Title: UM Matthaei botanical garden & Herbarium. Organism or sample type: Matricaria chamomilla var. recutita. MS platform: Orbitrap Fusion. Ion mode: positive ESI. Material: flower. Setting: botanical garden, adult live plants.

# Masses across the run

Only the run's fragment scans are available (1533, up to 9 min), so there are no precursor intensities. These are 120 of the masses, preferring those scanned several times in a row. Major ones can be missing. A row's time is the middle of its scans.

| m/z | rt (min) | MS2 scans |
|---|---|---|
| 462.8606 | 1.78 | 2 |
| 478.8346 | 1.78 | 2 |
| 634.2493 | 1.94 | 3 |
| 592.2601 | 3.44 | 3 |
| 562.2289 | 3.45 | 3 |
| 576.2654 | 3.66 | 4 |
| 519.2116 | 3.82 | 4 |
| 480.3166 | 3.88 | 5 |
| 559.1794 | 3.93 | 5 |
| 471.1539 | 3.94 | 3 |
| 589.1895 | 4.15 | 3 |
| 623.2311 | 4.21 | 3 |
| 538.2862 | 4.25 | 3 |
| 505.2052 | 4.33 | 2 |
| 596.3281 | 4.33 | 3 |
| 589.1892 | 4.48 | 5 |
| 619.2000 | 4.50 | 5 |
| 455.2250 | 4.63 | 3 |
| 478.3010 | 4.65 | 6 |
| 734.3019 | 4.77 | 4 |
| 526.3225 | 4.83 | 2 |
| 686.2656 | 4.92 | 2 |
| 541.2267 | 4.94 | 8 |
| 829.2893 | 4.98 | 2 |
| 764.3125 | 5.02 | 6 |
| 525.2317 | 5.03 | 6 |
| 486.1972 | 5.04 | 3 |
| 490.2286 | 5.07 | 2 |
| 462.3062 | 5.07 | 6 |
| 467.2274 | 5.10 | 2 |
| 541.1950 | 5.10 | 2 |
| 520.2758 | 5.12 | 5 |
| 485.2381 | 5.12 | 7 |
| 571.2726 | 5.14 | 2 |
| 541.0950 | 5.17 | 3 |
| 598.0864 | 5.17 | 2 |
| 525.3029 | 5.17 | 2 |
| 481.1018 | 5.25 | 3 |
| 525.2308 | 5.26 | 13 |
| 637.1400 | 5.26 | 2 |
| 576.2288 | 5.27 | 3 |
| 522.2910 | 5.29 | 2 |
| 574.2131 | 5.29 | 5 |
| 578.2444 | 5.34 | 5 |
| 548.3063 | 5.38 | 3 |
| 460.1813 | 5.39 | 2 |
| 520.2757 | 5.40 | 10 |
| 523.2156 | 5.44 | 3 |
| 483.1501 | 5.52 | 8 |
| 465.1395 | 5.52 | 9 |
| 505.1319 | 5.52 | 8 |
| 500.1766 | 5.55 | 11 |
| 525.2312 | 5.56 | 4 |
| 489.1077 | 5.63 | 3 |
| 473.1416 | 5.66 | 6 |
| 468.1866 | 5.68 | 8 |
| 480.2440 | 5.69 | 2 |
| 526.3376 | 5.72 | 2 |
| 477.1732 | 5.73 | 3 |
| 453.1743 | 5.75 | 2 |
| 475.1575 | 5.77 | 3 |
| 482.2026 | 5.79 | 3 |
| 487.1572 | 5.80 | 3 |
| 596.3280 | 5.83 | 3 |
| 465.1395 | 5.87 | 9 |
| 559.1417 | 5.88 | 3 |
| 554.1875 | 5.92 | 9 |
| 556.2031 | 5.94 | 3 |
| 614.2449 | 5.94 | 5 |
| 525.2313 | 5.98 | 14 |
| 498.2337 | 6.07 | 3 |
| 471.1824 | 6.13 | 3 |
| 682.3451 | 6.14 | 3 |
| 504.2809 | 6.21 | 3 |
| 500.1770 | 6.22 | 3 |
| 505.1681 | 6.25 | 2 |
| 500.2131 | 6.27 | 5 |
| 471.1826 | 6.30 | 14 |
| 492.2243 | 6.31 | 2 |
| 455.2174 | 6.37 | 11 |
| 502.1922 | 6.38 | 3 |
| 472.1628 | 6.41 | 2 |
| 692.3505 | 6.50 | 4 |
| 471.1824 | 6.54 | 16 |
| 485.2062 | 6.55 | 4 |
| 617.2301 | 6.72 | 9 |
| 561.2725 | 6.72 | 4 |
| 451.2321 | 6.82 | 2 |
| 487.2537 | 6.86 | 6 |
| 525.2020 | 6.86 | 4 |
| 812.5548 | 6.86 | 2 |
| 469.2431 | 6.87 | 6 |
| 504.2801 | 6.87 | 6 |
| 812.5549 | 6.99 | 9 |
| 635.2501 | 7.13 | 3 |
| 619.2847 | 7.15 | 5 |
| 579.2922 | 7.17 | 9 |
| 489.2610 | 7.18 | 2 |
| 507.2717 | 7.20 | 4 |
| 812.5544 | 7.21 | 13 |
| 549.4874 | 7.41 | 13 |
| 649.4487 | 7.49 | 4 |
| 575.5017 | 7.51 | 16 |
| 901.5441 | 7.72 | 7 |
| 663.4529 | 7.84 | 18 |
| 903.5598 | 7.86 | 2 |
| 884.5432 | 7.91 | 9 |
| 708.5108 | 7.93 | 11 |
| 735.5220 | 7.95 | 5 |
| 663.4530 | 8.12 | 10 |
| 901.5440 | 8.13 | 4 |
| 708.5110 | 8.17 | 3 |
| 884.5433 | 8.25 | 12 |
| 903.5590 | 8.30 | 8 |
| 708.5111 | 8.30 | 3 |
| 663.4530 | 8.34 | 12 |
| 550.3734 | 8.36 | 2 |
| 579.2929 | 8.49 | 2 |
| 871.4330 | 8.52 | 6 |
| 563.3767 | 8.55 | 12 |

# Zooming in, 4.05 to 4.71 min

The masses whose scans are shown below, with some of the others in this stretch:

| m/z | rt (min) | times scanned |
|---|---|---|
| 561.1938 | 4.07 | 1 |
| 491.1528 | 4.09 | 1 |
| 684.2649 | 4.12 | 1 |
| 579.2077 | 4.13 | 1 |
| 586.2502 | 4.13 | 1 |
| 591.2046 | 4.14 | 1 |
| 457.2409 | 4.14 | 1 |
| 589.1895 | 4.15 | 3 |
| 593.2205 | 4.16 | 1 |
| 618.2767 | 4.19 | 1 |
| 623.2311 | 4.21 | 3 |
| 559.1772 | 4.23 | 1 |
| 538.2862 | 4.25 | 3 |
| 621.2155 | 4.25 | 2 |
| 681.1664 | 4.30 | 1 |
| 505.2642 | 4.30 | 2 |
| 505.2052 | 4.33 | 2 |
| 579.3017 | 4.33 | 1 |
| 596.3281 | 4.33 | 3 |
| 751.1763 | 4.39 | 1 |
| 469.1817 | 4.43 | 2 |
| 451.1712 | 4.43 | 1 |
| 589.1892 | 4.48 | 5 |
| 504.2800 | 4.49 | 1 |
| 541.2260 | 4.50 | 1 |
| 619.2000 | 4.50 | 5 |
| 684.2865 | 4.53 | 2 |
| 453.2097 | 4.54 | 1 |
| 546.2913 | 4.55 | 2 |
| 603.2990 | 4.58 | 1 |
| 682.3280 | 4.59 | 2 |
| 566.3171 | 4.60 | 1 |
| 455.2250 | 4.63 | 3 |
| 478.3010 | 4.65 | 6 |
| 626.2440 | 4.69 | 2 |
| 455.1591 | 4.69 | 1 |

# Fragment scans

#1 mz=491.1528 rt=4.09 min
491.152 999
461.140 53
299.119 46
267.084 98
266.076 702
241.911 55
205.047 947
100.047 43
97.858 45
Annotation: Ion C22H28NaO11+, likely [M+Na]+ of C22H28O11; structure open. Estimated probability 0.98.
Structure candidates for C22H28O11 [M+Na]+, most likely first: COc1cc(C(=O)C(CO)Oc2c(OC)cc(C(O)C(O)CO)cc2OC)cc(OC)c1O (in silico) 0.19; other 0.81
Annotated peaks: 205.047: C9H10NaO4+; 266.076: C11H15NaO6+•; 267.084: C11H16NaO6+; 461.140: C21H26NaO10+ (loss of CH2O); 491.152: precursor

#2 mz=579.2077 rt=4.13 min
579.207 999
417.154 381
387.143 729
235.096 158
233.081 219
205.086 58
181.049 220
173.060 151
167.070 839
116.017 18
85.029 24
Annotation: Ion formula C28H35O13+; adduct and structure open. Estimated probability 1.00. Class: Lignan glycosides.
Annotated peaks: 167.070: C9H11O3+; 173.060: C11H9O2+; 181.049: C9H9O4+; 205.086: C12H13O3+; 233.081: C13H13O4+; 235.096: C13H15O4+; 387.143: C21H23O7+ (loss of C7H12O6); 417.154: C22H25O8+ (loss of C6H10O5); 579.207: precursor

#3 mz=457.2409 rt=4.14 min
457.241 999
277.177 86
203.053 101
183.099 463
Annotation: Ion formula C21H38NaO9+; adduct and structure open. Estimated probability 0.91.
Annotated peaks: 183.099: C8H16NaO3+; 203.053: C6H12NaO6+; 277.177: C15H26NaO3+ (loss of C6H12O6); 457.241: precursor

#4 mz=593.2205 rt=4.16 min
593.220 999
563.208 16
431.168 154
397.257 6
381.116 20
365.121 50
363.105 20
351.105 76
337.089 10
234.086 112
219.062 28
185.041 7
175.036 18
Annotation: Ion C27H38NaO13+, likely [M+Na]+ of C27H38O13; structure open. Estimated probability 0.99. Class: Lignan glycosides.
Structure candidates for C27H38O13 [M+Na]+, most likely first: COc1cc(C(O)C(CO)Oc2c(OC)cc(CCCO)cc2OC)ccc1OC1OC(CO)C(O)C(O)C1O 0.43; other 0.57
Annotated peaks: 175.036: C8H8NaO3+; 219.062: C10H12NaO4+; 234.086: C11H15NaO4+•; 337.089: C14H18NaO8+; 351.105: C15H20NaO8+; 363.105: C16H20NaO8+; 365.121: C16H22NaO8+; 381.116: C16H22NaO9+; 431.168: C21H28NaO8+ (loss of C6H10O5); 563.208: C26H36NaO12+ (loss of CH2O); 593.220: precursor

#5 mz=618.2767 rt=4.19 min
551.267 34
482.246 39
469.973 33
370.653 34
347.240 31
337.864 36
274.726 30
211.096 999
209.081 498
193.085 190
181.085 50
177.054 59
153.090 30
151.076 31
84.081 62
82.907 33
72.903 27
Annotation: Ion C28H44NO14+, likely [M+NH4]+ of C28H40O14; structure open. Estimated probability 0.97. Class: Lignan glycosides.
Structure candidates for C28H40O14 [M+NH4]+, most likely first: COc1cc(C(OC2OC(CO)C(O)C(O)C2O)C(CO)Oc2c(OC)cc(CCCO)cc2OC)cc(OC)c1O (in silico) 0.06; COc1cc(CCCO)cc(OC)c1OC(CO)C(O)c1cc(OC)c(OC2OC(CO)C(O)C(O)C2O)c(OC)c1 (in silico) 0.04; COc1cc(C(O)C(COC2OC(CO)C(O)C(O)C2O)Oc2c(OC)cc(CCCO)cc2OC)cc(OC)c1O (in silico) 0.03; other 0.87
Annotated peaks: 177.054: C10H9O3+; 181.085: C10H13O3+; 193.085: C11H13O3+; 209.081: C11H13O4+; 211.096: C11H15O4+

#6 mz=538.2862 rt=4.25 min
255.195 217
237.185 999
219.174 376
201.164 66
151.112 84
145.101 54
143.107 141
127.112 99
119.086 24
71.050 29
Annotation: Ion C24H44NO12+, likely [M+NH4]+ of C24H40O12; structure open. Estimated probability 0.92.
Annotated peaks: 127.112: C8H15O+; 143.107: C8H15O2+; 145.101: C11H13+; 151.112: C10H15O+; 201.164: C15H21+; 219.174: C15H23O+; 237.185: C15H25O2+; 255.195: C15H27O3+

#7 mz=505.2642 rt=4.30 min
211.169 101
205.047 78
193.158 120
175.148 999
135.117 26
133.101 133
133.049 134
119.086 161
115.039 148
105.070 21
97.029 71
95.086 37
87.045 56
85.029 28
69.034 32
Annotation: Ion formula C24H41O11+; adduct and structure open. Estimated probability 0.98.
Annotated peaks: 87.045: C4H7O2+; 97.029: C5H5O2+; 115.039: C5H7O3+; 119.086: C9H11+; 133.049: C5H9O4+; 133.101: C10H13+; 175.148: C13H19+; 193.158: C13H21O+; 211.169: C13H23O2+

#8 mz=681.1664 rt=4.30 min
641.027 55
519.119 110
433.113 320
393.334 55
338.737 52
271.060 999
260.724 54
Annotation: Ion formula C30H33O18+; adduct and structure open. Estimated probability 0.96.
Structure candidates for C30H32O18 [M+H]+, most likely first: O=C(O)CC(=O)OCC1OC(Oc2ccc(-c3cc(=O)c4c(O)cc(OC5OC(CO)C(O)C(O)C5O)cc4o3)cc2)C(O)C(O)C1O 0.20; O=C(O)CC(=O)OCC1OC(Oc2ccc(-c3coc4cc(OC5OC(CO)C(O)C(O)C5O)cc(O)c4c3=O)cc2)C(O)C(O)C1O 0.04; other 0.76
Annotated peaks: 271.060: C15H11O5+; 433.113: C21H21O10+

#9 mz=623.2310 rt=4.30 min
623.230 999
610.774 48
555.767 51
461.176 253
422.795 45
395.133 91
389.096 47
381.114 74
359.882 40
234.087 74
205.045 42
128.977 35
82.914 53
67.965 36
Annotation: Elutes with scan 5, and the two masses fit one molecule, C28H40O14, as [M+NH4]+ there and [M+Na]+ here. That would make the ion C28H40NaO14+.

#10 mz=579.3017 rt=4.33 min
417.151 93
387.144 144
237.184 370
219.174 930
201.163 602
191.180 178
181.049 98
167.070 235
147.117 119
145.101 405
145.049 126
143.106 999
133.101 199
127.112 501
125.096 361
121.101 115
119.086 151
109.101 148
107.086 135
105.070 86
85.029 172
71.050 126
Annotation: Ion C27H47O13+, likely [M+H]+ of C27H46O13; structure open. Estimated probability 0.83.
Annotated peaks: 71.050: C4H7O+; 85.029: C4H5O2+; 105.070: C8H9+; 107.086: C8H11+; 109.101: C8H13+; 119.086: C9H11+; 121.101: C9H13+; 125.096: C8H13O+; 127.112: C8H15O+; 133.101: C10H13+; 143.106: C8H15O2+; 145.049: C6H9O4+; 145.101: C11H13+; 147.117: C11H15+; 167.070: C9H11O3+; 181.049: C9H9O4+; 191.180: C14H23+; 201.163: C15H21+; 219.174: C15H23O+; 237.184: C15H25O2+

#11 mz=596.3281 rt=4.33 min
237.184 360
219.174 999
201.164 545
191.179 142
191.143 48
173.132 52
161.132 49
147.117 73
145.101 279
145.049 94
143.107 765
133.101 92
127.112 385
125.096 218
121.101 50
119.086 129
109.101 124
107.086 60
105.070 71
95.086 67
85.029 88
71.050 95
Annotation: Elutes with scan 10, and together they fit one molecule, C27H46O13, as [M+H]+ there and [M+NH4]+ here. That would make the ion C27H50NO13+.
Annotated peaks: 71.050: C4H7O+; 85.029: C4H5O2+; 95.086: C7H11+; 105.070: C8H9+; 107.086: C8H11+; 109.101: C8H13+; 119.086: C9H11+; 121.101: C9H13+; 125.096: C8H13O+; 127.112: C8H15O+; 133.101: C10H13+; 143.107: C8H15O2+; 145.049: C6H9O4+; 145.101: C11H13+; 147.117: C11H15+; 161.132: C12H17+; 173.132: C13H17+; 191.143: C13H19O+; 191.179: C14H23+; 201.164: C15H21+; 219.174: C15H23O+; 237.184: C15H25O2+

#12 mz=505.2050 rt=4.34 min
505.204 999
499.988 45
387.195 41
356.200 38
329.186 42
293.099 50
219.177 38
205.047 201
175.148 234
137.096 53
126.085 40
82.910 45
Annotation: Ion C24H34NaO10+, likely [M+Na]+ of C24H34O10; structure open. A better scan would help confirm this. Estimated probability 0.92.
Structure candidates for C24H34O10 [M+Na]+, most likely first: COc1cc(C(O)C(CO)Oc2c(OC)cc(CCCO)cc2OC)ccc1OC(CO)CO 0.07; COc1cc(CCCO)cc(OC(CO)C(O)c2cc(OC)c(OC(CO)CO)c(OC)c2)c1 0.03; other 0.90
Annotated peaks: 137.096: C9H13O+; 175.148: C13H19+; 205.047: C9H10NaO4+; 293.099: C13H18NaO6+; 356.200: C22H28O4+•; 505.204: precursor

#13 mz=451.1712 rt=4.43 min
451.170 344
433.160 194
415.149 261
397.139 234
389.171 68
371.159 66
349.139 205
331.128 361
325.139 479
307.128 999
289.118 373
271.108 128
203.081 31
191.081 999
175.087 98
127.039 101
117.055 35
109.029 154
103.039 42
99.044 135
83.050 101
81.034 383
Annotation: Losses from the precursor: H2O to 433.160, 2 H2O to 415.149, 3 H2O to 397.139, C6H10O5 to 289.118. Ranked ion formulas (unconfirmed): C21H27N2O9+ 0.70. If right, neutral C21H26N2O9, [M+H]+. Under C21H27N2O9+: fragment formulas: 433.160 C21H25N2O8+, 415.149 C21H23N2O7+, 397.139 C21H21N2O6+, 389.171 C20H25N2O6+, 371.159 C20H23N2O5+, 349.139 C17H21N2O6+, 331.128 C17H19N2O5+, 325.139 C15H21N2O6+, 307.128 C15H19N2O5+, 289.118 C15H17N2O4+, 271.108 C15H15N2O3+, 191.081 C10H11N2O2+, 175.087 C10H11N2O+, 127.039 C6H7O3+, 109.029 C6H5O2+, 103.039 C4H7O3+, 99.044 C5H7O2+, 83.050 C5H7O+, 81.034 C5H5O+. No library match.

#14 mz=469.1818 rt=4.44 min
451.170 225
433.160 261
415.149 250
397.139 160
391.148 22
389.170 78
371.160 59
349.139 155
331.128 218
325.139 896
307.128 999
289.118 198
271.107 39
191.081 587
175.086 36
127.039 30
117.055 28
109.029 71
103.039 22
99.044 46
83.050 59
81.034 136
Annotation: Tentative composition C21H29N2O10+. Estimated probability 0.85.
Annotated peaks: 81.034: C5H5O+; 83.050: C5H7O+; 99.044: C5H7O2+; 109.029: C6H5O2+; 191.081: C10H11N2O2+; 289.118: C15H17N2O4+ (loss of C6H12O6); 307.128: C15H19N2O5+ (loss of C6H10O5); 325.139: C15H21N2O6+ (loss of C6H8O4); 331.128: C17H19N2O5+ (loss of C4H10O5); 349.139: C17H21N2O6+ (loss of C4H8O4); 371.160: C20H23N2O5+; 389.170: C20H25N2O6+ (loss of CH4O4); 397.139: C21H21N2O6+; 415.149: C21H23N2O7+ (loss of 3 H2O); 433.160: C21H25N2O8+ (loss of 2 H2O); 451.170: C21H27N2O9+ (loss of H2O)

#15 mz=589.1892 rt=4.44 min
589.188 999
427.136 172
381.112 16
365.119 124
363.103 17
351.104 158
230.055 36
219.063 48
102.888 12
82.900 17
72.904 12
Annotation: Ion C27H34NaO13+, likely [M+Na]+ of C27H34O13; structure open. Estimated probability 1.00. Class: Lignan glycosides.
Annotated peaks: 219.063: C10H12NaO4+; 230.055: C11H11NaO4+•; 351.104: C15H20NaO8+; 365.119: C16H22NaO8+; 427.136: C21H24NaO8+ (loss of C6H10O5); 589.188: precursor

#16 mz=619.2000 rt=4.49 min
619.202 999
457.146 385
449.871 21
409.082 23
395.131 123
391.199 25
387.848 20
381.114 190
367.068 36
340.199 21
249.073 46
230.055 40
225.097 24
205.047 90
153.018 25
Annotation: Ion C28H36NaO14+, likely [M+Na]+ of C28H36O14; structure open. Estimated probability 0.98. Class: Lignan glycosides.
Structure candidates for C28H36O14 [M+Na]+, most likely first: COc1cc(C=CC=O)cc(OC)c1OC(CO)C(O)c1cc(OC)c(OC2OC(CO)C(O)C(O)C2O)c(OC)c1 (in silico) 0.11; other 0.89
Annotated peaks: 153.018: C7H5O4+; 205.047: C9H10NaO4+; 225.097: C8H17O7+; 230.055: C11H11NaO4+•; 249.073: C11H14NaO5+; 367.068: C16H15O10+; 381.114: C16H22NaO9+; 395.131: C17H24NaO9+; 457.146: C22H26NaO9+ (loss of C6H10O5); 619.202: precursor

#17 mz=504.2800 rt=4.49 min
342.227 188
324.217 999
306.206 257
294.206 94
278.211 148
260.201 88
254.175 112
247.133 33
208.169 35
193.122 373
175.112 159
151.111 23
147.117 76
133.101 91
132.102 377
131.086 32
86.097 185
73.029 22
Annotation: Ion C24H42NO10+, likely [M+H]+ of C24H41NO10; structure open. Estimated probability 0.92.
Structure candidates for C24H41NO10 [M+H]+, most likely first: CCC(C)C(NC(=O)CC1CCC(O)C1CC=CCCOC1OC(CO)C(O)C(O)C1O)C(=O)O 0.23; other 0.77
Annotated peaks: 86.097: C5H12N+; 132.102: C6H14NO2+; 133.101: C10H13+; 147.117: C11H15+; 175.112: C12H15O+; 193.122: C12H17O2+; 254.175: C14H24NO3+; 260.201: C17H26NO+; 278.211: C17H28NO2+; 294.206: C17H28NO3+; 306.206: C18H28NO3+ (loss of C6H14O7); 324.217: C18H30NO4+ (loss of C6H12O6); 342.227: C18H32NO5+ (loss of C6H10O5)

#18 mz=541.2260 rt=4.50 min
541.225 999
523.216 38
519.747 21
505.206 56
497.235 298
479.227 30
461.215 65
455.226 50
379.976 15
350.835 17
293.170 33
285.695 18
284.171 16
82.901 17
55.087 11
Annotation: Ion C24H38NaO12+, likely [M+Na]+ of C24H38O12; structure open. Estimated probability 0.91.
Annotated peaks: 455.226: C21H36NaO9+ (loss of C3H2O3); 461.215: C23H34NaO8+ (loss of CH4O4); 479.227: C23H36NaO9+ (loss of CH2O3); 497.235: C23H38NaO10+ (loss of CO2); 523.216: C24H36NaO11+ (loss of H2O); 541.225: precursor

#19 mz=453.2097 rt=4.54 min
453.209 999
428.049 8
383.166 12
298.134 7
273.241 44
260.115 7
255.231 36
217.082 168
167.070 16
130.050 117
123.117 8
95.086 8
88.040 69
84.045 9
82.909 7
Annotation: Ion formula C21H34NaO9+; adduct and structure open. A better scan would help confirm this.

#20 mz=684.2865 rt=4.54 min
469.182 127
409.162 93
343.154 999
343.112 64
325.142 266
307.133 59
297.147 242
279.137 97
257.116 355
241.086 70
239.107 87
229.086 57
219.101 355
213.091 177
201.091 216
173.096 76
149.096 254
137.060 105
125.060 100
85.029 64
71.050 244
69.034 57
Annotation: Ion C32H46NO15+, likely [M+NH4]+ of C32H42O15; structure open. Estimated probability 0.84.
Annotated peaks: 69.034: C4H5O+; 71.050: C4H7O+; 85.029: C4H5O2+; 125.060: C7H9O2+; 137.060: C8H9O2+; 149.096: C10H13O+; 173.096: C12H13O+; 201.091: C13H13O2+; 213.091: C14H13O2+; 219.101: C13H15O3+; 229.086: C14H13O3+; 239.107: C16H15O2+; 241.086: C15H13O3+; 257.116: C16H17O3+; 279.137: C19H19O2+; 307.133: C20H19O3+; 325.142: C20H21O4+; 343.112: C26H15O+; 343.154: C20H23O5+; 469.182: C18H31NO13+•

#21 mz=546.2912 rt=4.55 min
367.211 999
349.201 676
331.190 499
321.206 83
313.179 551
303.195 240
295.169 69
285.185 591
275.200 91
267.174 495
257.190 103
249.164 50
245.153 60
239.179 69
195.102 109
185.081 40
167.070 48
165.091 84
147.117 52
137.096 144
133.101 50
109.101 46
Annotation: Ion C26H44NO11+, likely [M+NH4]+ of C26H40O11; structure open. Estimated probability 0.99.
Annotated peaks: 109.101: C8H13+; 133.101: C10H13+; 137.096: C9H13O+; 147.117: C11H15+; 165.091: C10H13O2+; 167.070: C9H11O3+; 195.102: C11H15O3+; 239.179: C18H23+; 245.153: C16H21O2+; 249.164: C19H21+; 257.190: C18H25O+; 267.174: C19H23O+; 275.200: C18H27O2+; 285.185: C19H25O2+; 295.169: C20H23O2+; 303.195: C19H27O3+; 321.206: C19H29O4+; 349.201: C20H29O5+ (loss of C6H15NO6); 367.211: C20H31O6+ (loss of C6H13NO5)

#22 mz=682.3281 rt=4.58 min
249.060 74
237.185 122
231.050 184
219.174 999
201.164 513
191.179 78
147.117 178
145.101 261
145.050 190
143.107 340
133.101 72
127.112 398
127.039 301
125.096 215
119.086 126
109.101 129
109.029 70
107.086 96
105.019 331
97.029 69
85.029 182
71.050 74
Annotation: Ion C30H52NO16+, likely [M+NH4]+ of C30H48O16; structure open. Estimated probability 0.97.
Annotated peaks: 71.050: C4H7O+; 85.029: C4H5O2+; 97.029: C5H5O2+; 105.019: C3H5O4+; 107.086: C8H11+; 109.029: C6H5O2+; 109.101: C8H13+; 119.086: C9H11+; 125.096: C8H13O+; 127.039: C6H7O3+; 127.112: C8H15O+; 133.101: C10H13+; 143.107: C8H15O2+; 145.050: C6H9O4+; 145.101: C11H13+; 147.117: C11H15+; 191.179: C14H23+; 201.164: C15H21+; 219.174: C15H23O+; 231.050: C9H11O7+; 237.185: C15H25O2+; 249.060: C9H13O8+

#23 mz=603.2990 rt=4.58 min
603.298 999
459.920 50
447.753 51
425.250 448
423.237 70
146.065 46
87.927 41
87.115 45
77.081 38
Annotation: Ion C27H48NaO13+, likely [M+Na]+ of C27H48O13; structure open. A better scan would help confirm this. Estimated probability 0.91.
Structure candidates for C27H48O13 [M+Na]+, most likely first: C=CC(C)(CCC=C(C)CCC(OC1OC(CO)C(O)C(O)C1O)C(C)(C)O)OC1OC(CO)C(O)C(O)C1O (in silico) 0.11; C=CC(C)(CCC=C(C)CCC(O)C(C)(C)OC1OC(CO)C(O)C(O)C1O)OC1OC(CO)C(O)C(O)C1O (in silico) 0.04; other 0.85
Annotated peaks: 423.237: C21H36NaO7+ (loss of C6H12O6); 425.250: C21H38NaO7+ (loss of C6H10O6); 603.298: precursor

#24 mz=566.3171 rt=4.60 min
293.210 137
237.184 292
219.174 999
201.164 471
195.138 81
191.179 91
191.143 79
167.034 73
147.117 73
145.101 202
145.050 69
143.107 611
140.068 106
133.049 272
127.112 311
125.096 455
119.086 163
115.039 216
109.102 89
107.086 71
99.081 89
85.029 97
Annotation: Ion C26H48NO12+, likely [M+NH4]+ of C26H44O12; structure open. Estimated probability 0.94.
Annotated peaks: 85.029: C4H5O2+; 99.081: C6H11O+; 107.086: C8H11+; 109.102: C8H13+; 115.039: C5H7O3+; 119.086: C9H11+; 125.096: C8H13O+; 127.112: C8H15O+; 133.049: C5H9O4+; 143.107: C8H15O2+; 145.050: C6H9O4+; 145.101: C11H13+; 147.117: C11H15+; 167.034: C8H7O4+; 191.143: C13H19O+; 191.179: C14H23+; 195.138: C12H19O2+; 201.164: C15H21+; 219.174: C15H23O+; 237.184: C15H25O2+; 293.210: C18H29O3+

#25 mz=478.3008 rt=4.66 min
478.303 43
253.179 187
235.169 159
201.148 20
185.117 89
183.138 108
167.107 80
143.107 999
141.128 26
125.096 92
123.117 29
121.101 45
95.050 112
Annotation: Ion C23H44NO9+, likely [M+NH4]+ of C23H40O9; structure open. A better scan would help confirm this. Estimated probability 0.91.
Annotated peaks: 95.050: C6H7O+; 121.101: C9H13+; 125.096: C8H13O+; 143.107: C8H15O2+; 167.107: C10H15O2+; 183.138: C11H19O2+; 185.117: C10H17O3+; 235.169: C15H23O2+; 253.179: C15H25O3+; 478.303: precursor

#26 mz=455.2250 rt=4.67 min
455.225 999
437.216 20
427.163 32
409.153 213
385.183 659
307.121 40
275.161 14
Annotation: Ion C21H36NaO9+, likely [M+Na]+ of C21H36O9; structure open. A better scan would help confirm this. Estimated probability 0.90.
Annotated peaks: 385.183: C17H30NaO8+ (loss of C4H6O); 455.225: precursor

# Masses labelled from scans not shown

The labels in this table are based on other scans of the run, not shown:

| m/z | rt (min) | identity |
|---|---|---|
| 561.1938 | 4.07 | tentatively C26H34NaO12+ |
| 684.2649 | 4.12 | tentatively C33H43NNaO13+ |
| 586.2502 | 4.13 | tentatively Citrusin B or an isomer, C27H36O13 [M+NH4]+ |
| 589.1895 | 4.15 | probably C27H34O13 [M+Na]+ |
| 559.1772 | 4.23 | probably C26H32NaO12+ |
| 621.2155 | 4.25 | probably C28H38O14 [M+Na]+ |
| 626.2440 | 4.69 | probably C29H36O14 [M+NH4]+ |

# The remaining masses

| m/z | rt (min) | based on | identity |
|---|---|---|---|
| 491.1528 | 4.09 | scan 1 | probably C22H28O11 [M+Na]+ |
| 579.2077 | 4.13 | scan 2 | C28H35O13+ |
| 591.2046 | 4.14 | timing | probably [M+Na]+ of the molecule that gives 586.2502 (tentatively Citrusin B or an isomer) |
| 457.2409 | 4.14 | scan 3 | C21H38NaO9+ |
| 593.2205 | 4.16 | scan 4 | probably C27H38O13 [M+Na]+ |
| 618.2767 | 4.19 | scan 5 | probably C28H40O14 [M+NH4]+ |
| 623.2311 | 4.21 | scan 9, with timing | probably [M+Na]+ of the molecule that gives 618.2767 (C28H40O14) |
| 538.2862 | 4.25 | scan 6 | probably C24H40O12 [M+NH4]+ |
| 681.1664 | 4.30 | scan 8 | C30H33O18+ |
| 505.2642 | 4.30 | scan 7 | C24H41O11+ |
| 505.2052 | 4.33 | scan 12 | probably C24H34O10 [M+Na]+ |
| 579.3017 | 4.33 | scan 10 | probably C27H46O13 [M+H]+ |
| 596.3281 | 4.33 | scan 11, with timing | probably [M+NH4]+ of the molecule that gives 579.3017 (C27H46O13) |
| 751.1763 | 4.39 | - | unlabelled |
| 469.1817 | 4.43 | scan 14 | tentatively C21H29N2O10+ |
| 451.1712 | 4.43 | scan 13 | unlabelled |
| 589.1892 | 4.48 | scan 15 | probably C27H34O13 [M+Na]+ |
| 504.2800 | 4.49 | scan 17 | probably C24H41NO10 [M+H]+ |
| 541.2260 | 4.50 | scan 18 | probably C24H38O12 [M+Na]+ |
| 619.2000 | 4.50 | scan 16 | probably C28H36O14 [M+Na]+ |
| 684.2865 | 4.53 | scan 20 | probably C32H42O15 [M+NH4]+ |
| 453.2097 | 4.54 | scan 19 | probably C21H34NaO9+ |
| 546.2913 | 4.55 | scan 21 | probably C26H40O11 [M+NH4]+ |
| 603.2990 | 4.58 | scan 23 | probably C27H48O13 [M+Na]+ |
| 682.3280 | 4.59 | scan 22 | probably C30H48O16 [M+NH4]+ |
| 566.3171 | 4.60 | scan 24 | probably C26H44O12 [M+NH4]+ |
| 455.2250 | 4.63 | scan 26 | probably C21H36O9 [M+Na]+ |
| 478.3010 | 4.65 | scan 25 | probably C23H40O9 [M+NH4]+ |
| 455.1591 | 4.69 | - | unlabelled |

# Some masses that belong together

- At 4.13 min, 2 masses probably come from one molecule, tentatively Citrusin B or an isomer (C27H36O13): 586.2502 [M+NH4]+ and 591.2046 [M+Na]+.
- At 4.19 min, 2 masses probably come from one molecule, C28H40O14: 618.2767 [M+NH4]+ and 623.2311 [M+Na]+.
- At 4.33 min, 2 masses probably come from one molecule, C27H46O13: 579.3017 [M+H]+ and 596.3281 [M+NH4]+.